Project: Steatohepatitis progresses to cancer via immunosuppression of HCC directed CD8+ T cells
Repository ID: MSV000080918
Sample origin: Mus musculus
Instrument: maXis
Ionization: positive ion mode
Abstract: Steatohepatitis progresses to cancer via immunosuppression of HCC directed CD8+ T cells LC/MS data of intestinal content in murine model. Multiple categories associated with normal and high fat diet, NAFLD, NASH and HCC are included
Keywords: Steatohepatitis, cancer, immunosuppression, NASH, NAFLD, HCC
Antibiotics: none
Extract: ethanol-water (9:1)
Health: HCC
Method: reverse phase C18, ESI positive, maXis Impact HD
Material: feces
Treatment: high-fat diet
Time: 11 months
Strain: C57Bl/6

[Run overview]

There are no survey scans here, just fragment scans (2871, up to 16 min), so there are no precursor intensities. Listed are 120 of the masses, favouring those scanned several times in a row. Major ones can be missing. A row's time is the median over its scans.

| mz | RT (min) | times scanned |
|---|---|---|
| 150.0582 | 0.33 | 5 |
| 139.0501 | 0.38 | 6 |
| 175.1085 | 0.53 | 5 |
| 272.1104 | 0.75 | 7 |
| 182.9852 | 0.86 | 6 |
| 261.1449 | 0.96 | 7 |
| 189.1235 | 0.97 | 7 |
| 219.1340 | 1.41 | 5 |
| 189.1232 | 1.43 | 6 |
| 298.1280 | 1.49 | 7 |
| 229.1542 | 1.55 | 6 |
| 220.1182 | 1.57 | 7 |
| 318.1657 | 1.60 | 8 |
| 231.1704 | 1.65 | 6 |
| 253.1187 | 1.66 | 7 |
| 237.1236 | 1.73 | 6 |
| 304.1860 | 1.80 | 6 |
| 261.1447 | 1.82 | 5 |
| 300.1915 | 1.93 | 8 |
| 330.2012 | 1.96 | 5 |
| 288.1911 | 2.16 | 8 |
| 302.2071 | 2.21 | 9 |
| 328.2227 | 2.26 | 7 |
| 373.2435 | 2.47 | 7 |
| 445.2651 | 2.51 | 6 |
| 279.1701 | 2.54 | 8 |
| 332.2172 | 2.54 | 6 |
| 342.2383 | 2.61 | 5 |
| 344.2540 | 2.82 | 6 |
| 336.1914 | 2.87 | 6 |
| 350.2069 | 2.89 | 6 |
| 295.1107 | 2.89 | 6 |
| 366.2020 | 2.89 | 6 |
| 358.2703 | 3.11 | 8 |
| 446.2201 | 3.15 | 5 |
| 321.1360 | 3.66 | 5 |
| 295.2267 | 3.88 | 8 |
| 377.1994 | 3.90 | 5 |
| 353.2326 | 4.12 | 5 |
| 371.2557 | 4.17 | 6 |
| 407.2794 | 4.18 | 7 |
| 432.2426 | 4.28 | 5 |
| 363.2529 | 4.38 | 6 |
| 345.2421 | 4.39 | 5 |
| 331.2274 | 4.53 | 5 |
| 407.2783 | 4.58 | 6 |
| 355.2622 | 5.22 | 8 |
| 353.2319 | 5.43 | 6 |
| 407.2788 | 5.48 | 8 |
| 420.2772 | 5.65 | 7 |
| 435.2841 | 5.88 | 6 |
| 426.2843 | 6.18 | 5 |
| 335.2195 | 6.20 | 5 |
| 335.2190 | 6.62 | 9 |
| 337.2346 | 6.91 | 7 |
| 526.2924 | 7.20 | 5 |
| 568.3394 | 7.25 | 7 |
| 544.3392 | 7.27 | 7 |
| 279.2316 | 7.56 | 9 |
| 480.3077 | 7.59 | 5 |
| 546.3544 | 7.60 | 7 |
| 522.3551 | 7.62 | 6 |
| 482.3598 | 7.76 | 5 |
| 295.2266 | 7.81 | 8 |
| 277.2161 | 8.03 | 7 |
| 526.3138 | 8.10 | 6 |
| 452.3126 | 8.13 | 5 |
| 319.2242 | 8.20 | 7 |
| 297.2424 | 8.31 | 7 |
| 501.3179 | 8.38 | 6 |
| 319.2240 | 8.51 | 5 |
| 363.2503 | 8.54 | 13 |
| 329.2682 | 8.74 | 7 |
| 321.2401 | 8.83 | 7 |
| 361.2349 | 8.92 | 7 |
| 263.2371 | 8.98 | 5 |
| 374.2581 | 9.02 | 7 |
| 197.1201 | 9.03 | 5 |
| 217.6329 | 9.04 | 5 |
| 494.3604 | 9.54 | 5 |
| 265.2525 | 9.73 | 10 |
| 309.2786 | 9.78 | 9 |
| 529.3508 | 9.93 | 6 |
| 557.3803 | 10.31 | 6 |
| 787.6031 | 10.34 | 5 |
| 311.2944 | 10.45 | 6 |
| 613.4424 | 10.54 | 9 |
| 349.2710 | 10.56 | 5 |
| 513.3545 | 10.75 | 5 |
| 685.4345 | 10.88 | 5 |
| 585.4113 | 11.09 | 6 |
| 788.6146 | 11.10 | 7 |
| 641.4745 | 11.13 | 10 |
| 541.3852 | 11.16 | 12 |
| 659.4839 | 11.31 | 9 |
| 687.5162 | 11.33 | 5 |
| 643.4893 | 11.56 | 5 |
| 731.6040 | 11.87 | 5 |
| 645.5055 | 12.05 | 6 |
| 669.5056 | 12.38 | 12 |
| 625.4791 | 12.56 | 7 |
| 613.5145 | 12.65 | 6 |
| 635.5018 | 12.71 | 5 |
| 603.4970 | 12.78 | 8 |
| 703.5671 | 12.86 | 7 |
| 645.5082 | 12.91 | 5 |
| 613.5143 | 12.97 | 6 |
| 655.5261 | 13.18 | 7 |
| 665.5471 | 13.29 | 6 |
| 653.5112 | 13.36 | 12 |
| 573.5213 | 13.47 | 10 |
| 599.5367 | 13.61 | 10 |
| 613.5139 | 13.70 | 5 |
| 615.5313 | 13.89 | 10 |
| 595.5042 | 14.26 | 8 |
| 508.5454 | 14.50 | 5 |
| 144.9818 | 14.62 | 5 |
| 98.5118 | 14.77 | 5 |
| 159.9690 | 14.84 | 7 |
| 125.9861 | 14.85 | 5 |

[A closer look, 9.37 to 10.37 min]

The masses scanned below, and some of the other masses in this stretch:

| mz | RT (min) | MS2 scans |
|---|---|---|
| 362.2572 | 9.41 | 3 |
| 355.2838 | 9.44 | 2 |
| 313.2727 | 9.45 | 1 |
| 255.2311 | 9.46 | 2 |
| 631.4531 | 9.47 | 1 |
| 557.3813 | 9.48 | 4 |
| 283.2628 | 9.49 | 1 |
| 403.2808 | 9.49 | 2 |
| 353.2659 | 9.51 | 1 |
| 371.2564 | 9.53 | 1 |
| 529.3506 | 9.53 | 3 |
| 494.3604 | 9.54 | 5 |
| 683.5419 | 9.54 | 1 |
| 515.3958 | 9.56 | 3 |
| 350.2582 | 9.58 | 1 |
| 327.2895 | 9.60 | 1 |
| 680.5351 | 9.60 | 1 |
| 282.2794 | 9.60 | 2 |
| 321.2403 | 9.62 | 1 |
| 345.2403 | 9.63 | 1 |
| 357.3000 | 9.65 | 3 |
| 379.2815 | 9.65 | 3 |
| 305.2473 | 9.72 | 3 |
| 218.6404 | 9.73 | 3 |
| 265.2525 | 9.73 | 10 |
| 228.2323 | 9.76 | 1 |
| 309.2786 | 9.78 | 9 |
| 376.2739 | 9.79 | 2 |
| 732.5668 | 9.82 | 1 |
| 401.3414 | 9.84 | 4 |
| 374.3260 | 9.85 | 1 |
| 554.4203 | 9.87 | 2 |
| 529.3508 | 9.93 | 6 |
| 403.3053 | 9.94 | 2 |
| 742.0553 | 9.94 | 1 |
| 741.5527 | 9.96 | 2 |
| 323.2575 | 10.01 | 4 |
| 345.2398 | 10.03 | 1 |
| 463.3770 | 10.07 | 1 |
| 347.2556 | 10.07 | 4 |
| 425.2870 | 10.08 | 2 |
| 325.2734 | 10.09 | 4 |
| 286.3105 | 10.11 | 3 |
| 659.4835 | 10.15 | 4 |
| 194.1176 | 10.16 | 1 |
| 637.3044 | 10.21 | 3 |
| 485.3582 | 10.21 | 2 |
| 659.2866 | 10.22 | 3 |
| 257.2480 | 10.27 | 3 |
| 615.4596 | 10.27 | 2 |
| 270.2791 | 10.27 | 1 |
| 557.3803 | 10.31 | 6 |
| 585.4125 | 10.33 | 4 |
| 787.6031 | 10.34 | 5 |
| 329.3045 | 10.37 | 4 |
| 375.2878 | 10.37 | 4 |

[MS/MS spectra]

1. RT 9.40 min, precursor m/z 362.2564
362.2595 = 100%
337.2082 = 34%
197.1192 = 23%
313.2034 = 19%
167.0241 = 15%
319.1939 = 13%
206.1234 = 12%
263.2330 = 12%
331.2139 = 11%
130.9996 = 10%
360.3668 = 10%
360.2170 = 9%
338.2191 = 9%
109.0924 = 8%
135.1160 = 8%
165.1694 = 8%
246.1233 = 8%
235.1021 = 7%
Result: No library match. No formula scored well. Mass differences fit CH5N to 331.2139. Fragments with one fitting formula: 135.1160 C10H15+.

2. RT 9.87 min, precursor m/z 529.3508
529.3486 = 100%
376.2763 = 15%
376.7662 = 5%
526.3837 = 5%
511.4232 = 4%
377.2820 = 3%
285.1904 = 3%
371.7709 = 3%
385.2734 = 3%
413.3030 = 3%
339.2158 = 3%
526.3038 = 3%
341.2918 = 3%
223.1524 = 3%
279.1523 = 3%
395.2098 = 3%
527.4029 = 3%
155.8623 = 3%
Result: Ion formula probably C30H50NaO6+. A better scan would help confirm this.

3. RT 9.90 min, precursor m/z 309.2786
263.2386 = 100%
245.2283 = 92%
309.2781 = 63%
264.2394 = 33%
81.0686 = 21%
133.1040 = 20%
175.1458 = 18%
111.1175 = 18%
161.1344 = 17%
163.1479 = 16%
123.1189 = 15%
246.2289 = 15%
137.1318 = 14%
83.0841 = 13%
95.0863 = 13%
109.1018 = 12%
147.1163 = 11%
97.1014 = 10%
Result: Composition C20H37O2+; not identified further. A better scan would help confirm this.

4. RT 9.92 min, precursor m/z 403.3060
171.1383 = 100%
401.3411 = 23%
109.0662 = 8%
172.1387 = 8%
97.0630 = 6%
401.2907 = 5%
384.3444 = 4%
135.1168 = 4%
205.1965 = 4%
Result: Tentatively Triethylene glycol bis(2-ethylhexanoate), CCCCC(CC)C(=O)OCCOCCOCCOC(=O)C(CC)CCCC (C22H42O6, [M+H]+).
Ranked candidates for C22H42O6 [M+H]+:
- Triethylene glycol bis(2-ethylhexanoate), CCCCC(CC)C(=O)OCCOCCOCCOC(=O)C(CC)CCCC (62%)
- not listed (38%)
Peak formulas, by exact mass:
- 171.1383: C10H19O2+

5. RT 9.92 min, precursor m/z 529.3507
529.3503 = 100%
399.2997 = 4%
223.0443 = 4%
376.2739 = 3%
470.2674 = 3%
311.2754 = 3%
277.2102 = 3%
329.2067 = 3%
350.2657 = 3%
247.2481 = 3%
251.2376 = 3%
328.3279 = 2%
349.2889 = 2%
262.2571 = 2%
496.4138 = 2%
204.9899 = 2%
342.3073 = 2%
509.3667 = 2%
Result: Ion formula probably C30H50NaO6+. A better scan would help confirm this.

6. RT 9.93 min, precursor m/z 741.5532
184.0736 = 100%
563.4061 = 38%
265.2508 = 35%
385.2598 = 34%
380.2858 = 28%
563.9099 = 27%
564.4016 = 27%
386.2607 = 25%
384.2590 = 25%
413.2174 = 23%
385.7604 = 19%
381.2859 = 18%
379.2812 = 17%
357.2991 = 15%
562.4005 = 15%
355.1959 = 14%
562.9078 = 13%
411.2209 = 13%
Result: A weak lead: SM 36:4;O3, C41H77N2O7P, [M+H]+.
Peak formulas, by exact mass:
- 184.0736: C5H15NO4P+
- 265.2508: C18H33O+
- 357.2991: C21H41O4+
- 381.2859: C18H42N2O4P+
- 385.2598: C20H38N2O3P+
- 413.2174: C20H34N2O5P+
- 564.4016: C29H59NO7P+

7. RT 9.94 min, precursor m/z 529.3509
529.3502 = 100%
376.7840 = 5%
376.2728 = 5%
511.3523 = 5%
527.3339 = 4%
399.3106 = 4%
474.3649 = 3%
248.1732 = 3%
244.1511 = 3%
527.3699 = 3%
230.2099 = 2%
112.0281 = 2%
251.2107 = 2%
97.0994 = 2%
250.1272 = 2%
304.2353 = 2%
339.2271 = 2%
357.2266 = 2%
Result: Ion formula probably C30H50NaO6+. A better scan would help confirm this.

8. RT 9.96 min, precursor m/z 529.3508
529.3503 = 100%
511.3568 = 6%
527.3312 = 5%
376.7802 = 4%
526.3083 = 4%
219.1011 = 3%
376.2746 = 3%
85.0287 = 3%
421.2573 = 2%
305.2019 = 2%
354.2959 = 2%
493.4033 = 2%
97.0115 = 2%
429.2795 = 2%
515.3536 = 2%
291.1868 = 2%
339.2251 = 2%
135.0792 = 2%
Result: Ion formula probably C30H50NaO6+. A better scan would help confirm this.

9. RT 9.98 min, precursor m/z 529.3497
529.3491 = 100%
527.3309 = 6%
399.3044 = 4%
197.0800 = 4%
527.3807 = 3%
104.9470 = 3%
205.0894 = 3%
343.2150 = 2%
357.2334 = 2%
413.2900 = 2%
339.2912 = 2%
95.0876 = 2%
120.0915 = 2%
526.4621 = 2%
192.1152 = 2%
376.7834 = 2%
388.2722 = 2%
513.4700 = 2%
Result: Ion formula probably C30H50NaO6+. A better scan would help confirm this.

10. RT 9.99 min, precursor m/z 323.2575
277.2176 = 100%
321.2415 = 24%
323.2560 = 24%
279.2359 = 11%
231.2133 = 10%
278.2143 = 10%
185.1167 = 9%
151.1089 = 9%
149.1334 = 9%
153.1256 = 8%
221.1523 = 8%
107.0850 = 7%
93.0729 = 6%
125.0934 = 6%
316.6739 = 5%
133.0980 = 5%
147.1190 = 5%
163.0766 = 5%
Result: Ion formula probably C20H35O3+.

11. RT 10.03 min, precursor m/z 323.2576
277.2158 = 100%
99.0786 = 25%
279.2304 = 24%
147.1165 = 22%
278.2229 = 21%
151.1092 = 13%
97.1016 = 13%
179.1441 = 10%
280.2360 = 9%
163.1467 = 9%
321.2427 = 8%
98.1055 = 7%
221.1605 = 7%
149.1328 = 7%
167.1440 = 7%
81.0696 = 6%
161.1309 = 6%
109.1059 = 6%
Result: Ion C20H35O3+, likely [M+H]+ of C20H34O3; structure open.
Peak formulas, by exact mass:
- 81.0696: C6H9+
- 97.1016: C7H13+
- 147.1165: C11H15+
- 149.1328: C11H17+
- 277.2158: C18H29O2+ (C2H6O lost)
- 278.2229: C18H30O2+•
- 279.2304: C18H31O2+ (C2H4O lost)

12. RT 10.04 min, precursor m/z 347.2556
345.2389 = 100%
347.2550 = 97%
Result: Ion formula probably C20H36NaO3+.

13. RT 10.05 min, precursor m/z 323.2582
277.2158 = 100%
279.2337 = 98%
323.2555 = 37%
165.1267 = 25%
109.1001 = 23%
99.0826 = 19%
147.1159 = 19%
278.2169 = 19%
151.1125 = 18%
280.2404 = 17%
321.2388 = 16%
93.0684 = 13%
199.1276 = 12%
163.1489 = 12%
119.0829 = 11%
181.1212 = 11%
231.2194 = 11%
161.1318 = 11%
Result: Ion C20H35O3+, likely [M+H]+ of C20H34O3; structure open.

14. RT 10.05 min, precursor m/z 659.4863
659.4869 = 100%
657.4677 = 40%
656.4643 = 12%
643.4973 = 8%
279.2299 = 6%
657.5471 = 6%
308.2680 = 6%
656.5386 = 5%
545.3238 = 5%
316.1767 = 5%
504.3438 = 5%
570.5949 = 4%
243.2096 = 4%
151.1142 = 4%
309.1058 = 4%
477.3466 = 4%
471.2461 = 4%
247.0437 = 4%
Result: Ion formula probably C40H67O7+.

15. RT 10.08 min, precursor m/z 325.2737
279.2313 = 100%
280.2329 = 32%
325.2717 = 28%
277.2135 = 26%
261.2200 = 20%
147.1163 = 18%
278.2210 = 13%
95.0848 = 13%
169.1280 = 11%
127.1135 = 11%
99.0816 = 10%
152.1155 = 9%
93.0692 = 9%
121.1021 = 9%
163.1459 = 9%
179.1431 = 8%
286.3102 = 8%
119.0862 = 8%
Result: Ion C20H37O3+, likely [M+H]+ of C20H36O3; structure open. A better scan would help confirm this.
Peak formulas, by exact mass:
- 93.0692: C7H9+
- 95.0848: C7H11+
- 147.1163: C11H15+
- 179.1431: C12H19O+
- 261.2200: C18H29O+
- 279.2313: C18H31O2+ (C2H6O lost)
- 325.2717: C20H37O3+ (precursor)

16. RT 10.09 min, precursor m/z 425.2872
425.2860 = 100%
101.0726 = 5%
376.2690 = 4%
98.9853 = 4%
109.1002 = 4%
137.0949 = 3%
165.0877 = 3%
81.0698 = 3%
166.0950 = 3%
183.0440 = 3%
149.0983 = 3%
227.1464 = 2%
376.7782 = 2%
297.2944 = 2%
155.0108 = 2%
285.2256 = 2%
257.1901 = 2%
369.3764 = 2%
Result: Ion formula probably C22H42NaO6+.

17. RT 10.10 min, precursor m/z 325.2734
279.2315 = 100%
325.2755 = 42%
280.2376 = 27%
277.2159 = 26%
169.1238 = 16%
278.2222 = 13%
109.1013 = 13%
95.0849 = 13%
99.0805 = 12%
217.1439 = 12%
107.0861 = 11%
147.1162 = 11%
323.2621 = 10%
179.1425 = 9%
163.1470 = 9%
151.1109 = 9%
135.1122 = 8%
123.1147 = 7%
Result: Ion formula probably C20H37O3+. A better scan would help confirm this.
Peak formulas, by exact mass:
- 95.0849: C7H11+
- 99.0805: C6H11O+
- 107.0861: C8H11+
- 109.1013: C8H13+
- 147.1162: C11H15+
- 151.1109: C10H15O+
- 163.1470: C12H19+
- 179.1425: C12H19O+
- 277.2159: C18H29O2+
- 278.2222: C18H30O2+•
- 279.2315: C18H31O2+ (C2H6O lost)
- 325.2755: C20H37O3+ (precursor)

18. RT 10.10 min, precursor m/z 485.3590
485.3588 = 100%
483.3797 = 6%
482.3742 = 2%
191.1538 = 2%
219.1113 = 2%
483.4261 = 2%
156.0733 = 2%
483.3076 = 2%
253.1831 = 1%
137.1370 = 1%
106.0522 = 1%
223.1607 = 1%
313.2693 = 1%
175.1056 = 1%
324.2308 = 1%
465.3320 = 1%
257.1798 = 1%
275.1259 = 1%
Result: Composition C29H50NaO4+; not identified further. Another ion of the same compound would help confirm this.

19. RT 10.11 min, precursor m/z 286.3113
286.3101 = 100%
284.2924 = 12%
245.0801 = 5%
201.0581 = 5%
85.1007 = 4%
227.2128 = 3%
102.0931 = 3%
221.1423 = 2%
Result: Ion formula probably C18H40NO+. A better scan would help confirm this.

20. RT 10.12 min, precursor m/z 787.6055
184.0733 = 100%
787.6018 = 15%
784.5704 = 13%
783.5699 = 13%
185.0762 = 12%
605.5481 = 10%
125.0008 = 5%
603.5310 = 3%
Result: Ion formula probably C44H85NO8P+. Likely class: Glycerophospholipids. The selected precursor is its M+1 isotope peak.

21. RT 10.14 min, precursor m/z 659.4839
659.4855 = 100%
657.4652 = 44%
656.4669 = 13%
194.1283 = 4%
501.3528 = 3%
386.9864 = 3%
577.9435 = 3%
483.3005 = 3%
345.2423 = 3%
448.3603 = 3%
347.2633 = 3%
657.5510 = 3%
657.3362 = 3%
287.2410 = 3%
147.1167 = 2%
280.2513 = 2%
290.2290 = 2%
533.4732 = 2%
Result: Ion formula probably C40H67O7+. A better scan would help confirm this.

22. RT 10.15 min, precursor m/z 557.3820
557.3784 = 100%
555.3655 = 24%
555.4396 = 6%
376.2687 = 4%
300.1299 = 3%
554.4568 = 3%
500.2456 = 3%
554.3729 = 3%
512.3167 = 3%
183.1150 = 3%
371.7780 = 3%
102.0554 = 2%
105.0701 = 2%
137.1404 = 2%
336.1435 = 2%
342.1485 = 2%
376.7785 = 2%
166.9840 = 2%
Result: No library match. No formula scored well. Fragments with one fitting formula: 105.0701 C8H9+, 102.0554 C4H8NO2+.

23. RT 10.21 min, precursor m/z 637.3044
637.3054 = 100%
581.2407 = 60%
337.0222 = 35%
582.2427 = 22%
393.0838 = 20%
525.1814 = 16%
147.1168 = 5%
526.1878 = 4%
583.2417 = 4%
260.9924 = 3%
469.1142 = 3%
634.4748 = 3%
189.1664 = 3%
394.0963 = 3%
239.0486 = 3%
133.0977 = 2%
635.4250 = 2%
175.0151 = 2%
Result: Ion formula probably C33H51O8P2+.
Ranked candidates for C33H50O8P2 [M+H]+:
- CC(C)(C)c1ccc(OP2(=O)OCC3(CO2)COP(=O)(Oc2ccc(C(C)(C)C)cc2C(C)(C)C)OC3)c(C(C)(C)C)c1 (47%)
- not listed (53%)
Peak formulas, by exact mass:
- 147.1168: C11H15+
- 260.9924: C5H11O8P2+
- 337.0222: C11H15O8P2+
- 393.0838: C15H23O8P2+
- 469.1142: C21H27O8P2+
- 581.2407: C29H43O8P2+ (C4H8 lost)
- 637.3054: C33H51O8P2+ (precursor)

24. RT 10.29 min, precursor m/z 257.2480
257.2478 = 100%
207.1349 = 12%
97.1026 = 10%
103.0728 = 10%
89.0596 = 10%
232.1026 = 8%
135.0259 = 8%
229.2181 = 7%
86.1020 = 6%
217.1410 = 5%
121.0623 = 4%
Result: Composition C16H33O2+; not identified further. A better scan would help confirm this.

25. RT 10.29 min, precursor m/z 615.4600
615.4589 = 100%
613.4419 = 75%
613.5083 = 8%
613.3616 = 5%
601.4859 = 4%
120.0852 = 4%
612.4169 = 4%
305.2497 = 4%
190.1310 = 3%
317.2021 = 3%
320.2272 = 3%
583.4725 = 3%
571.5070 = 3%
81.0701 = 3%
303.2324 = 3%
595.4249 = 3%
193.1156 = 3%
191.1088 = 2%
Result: Ion formula probably C36H64NaO6+.

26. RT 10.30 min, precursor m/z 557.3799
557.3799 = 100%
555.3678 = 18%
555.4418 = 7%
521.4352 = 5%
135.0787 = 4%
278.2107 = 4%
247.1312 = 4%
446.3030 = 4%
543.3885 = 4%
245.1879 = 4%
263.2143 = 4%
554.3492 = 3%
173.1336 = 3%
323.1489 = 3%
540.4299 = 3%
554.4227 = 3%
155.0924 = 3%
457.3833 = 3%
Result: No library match. No formula scored well. Fragments with one fitting formula: 155.0924 C6H11N4O+.

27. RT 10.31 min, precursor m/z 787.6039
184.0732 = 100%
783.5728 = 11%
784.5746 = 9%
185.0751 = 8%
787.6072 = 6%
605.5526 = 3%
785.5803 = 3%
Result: Composition C44H85NO8P+; not identified further. Likely class: Glycerophospholipids. The selected precursor is its M+1 isotope peak.

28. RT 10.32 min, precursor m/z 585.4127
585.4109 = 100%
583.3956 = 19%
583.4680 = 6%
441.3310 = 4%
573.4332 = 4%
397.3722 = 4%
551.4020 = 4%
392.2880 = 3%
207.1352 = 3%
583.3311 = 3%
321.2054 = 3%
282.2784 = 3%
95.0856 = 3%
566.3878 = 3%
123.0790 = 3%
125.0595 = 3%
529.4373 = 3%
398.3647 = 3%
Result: Ion formula probably C34H58NaO6+.

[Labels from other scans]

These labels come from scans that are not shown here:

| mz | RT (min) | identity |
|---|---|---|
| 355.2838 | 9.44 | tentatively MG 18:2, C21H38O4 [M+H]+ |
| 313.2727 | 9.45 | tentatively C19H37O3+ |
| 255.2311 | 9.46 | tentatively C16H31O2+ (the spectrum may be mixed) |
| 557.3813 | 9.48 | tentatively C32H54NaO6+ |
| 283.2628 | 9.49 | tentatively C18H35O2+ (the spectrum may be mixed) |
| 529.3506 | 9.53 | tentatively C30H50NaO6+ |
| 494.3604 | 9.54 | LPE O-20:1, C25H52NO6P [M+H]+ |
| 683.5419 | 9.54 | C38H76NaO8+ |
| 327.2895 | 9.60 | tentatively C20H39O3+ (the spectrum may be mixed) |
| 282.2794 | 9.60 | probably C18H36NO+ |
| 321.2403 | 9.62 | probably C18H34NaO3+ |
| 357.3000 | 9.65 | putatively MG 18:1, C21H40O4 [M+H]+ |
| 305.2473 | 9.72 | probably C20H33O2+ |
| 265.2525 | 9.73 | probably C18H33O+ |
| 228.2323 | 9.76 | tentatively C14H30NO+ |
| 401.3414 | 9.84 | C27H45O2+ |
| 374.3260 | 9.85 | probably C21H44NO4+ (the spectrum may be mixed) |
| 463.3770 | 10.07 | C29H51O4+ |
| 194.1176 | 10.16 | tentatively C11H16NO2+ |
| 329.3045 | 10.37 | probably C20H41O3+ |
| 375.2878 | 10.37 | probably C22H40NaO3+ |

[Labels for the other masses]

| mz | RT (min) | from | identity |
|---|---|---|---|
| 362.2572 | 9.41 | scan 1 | no label |
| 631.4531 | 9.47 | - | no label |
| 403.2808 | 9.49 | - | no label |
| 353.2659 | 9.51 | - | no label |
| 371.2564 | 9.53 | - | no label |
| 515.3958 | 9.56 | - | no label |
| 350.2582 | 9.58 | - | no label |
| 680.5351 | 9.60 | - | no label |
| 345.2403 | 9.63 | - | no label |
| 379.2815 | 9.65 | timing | probably [M+Na]+ of the molecule that gives 357.3000 (putatively MG 18:1) |
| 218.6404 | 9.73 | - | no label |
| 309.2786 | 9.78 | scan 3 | probably C20H37O2+ |
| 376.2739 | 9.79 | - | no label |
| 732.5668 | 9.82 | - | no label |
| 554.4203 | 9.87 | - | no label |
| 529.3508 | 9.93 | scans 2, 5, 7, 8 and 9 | tentatively C30H50NaO6+ |
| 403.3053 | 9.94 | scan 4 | tentatively Triethylene glycol bis(2-ethylhexanoate), C22H42O6 [M+H]+, usually a lab contaminant |
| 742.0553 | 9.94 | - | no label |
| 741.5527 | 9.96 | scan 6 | tentatively SM 36:4;O3, C41H77N2O7P [M+H]+ |
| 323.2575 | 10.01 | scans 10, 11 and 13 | probably C20H34O3 [M+H]+ |
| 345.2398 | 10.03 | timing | probably [M+Na]+ of the molecule that gives 323.2575 (C20H34O3) |
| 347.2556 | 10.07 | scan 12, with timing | probably [M+Na]+ of the molecule that gives 325.2734 (C20H36O3) |
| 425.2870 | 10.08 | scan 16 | tentatively C22H42NaO6+ |
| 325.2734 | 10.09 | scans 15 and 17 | probably C20H36O3 [M+H]+ |
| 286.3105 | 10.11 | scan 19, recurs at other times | tentatively C18H40NO+ (perhaps background, or a peak's tail) |
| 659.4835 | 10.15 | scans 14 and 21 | tentatively C40H67O7+ |
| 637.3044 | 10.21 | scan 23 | tentatively C33H51O8P2+ |
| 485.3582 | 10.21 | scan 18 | probably C29H50NaO4+ |
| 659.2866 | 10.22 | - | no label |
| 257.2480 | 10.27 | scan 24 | probably C16H33O2+ |
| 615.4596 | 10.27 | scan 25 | tentatively C36H64NaO6+ |
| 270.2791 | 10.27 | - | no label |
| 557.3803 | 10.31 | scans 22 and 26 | no label |
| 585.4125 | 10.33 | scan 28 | tentatively C34H58NaO6+ |
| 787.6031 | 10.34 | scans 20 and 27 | perhaps an isotope peak of C44H85NO8P+ |

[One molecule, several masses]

- At 9.65 min, 2 masses probably come from one molecule, putatively MG 18:1 (C21H40O4): 357.3000 [M+H]+ and 379.2815 [M+Na]+.
- At 10.01 min, 2 masses probably come from one molecule, C20H34O3: 323.2575 [M+H]+ and 345.2398 [M+Na]+.
- At 10.09 min, 2 masses probably come from one molecule, C20H36O3: 325.2734 [M+H]+ and 347.2556 [M+Na]+.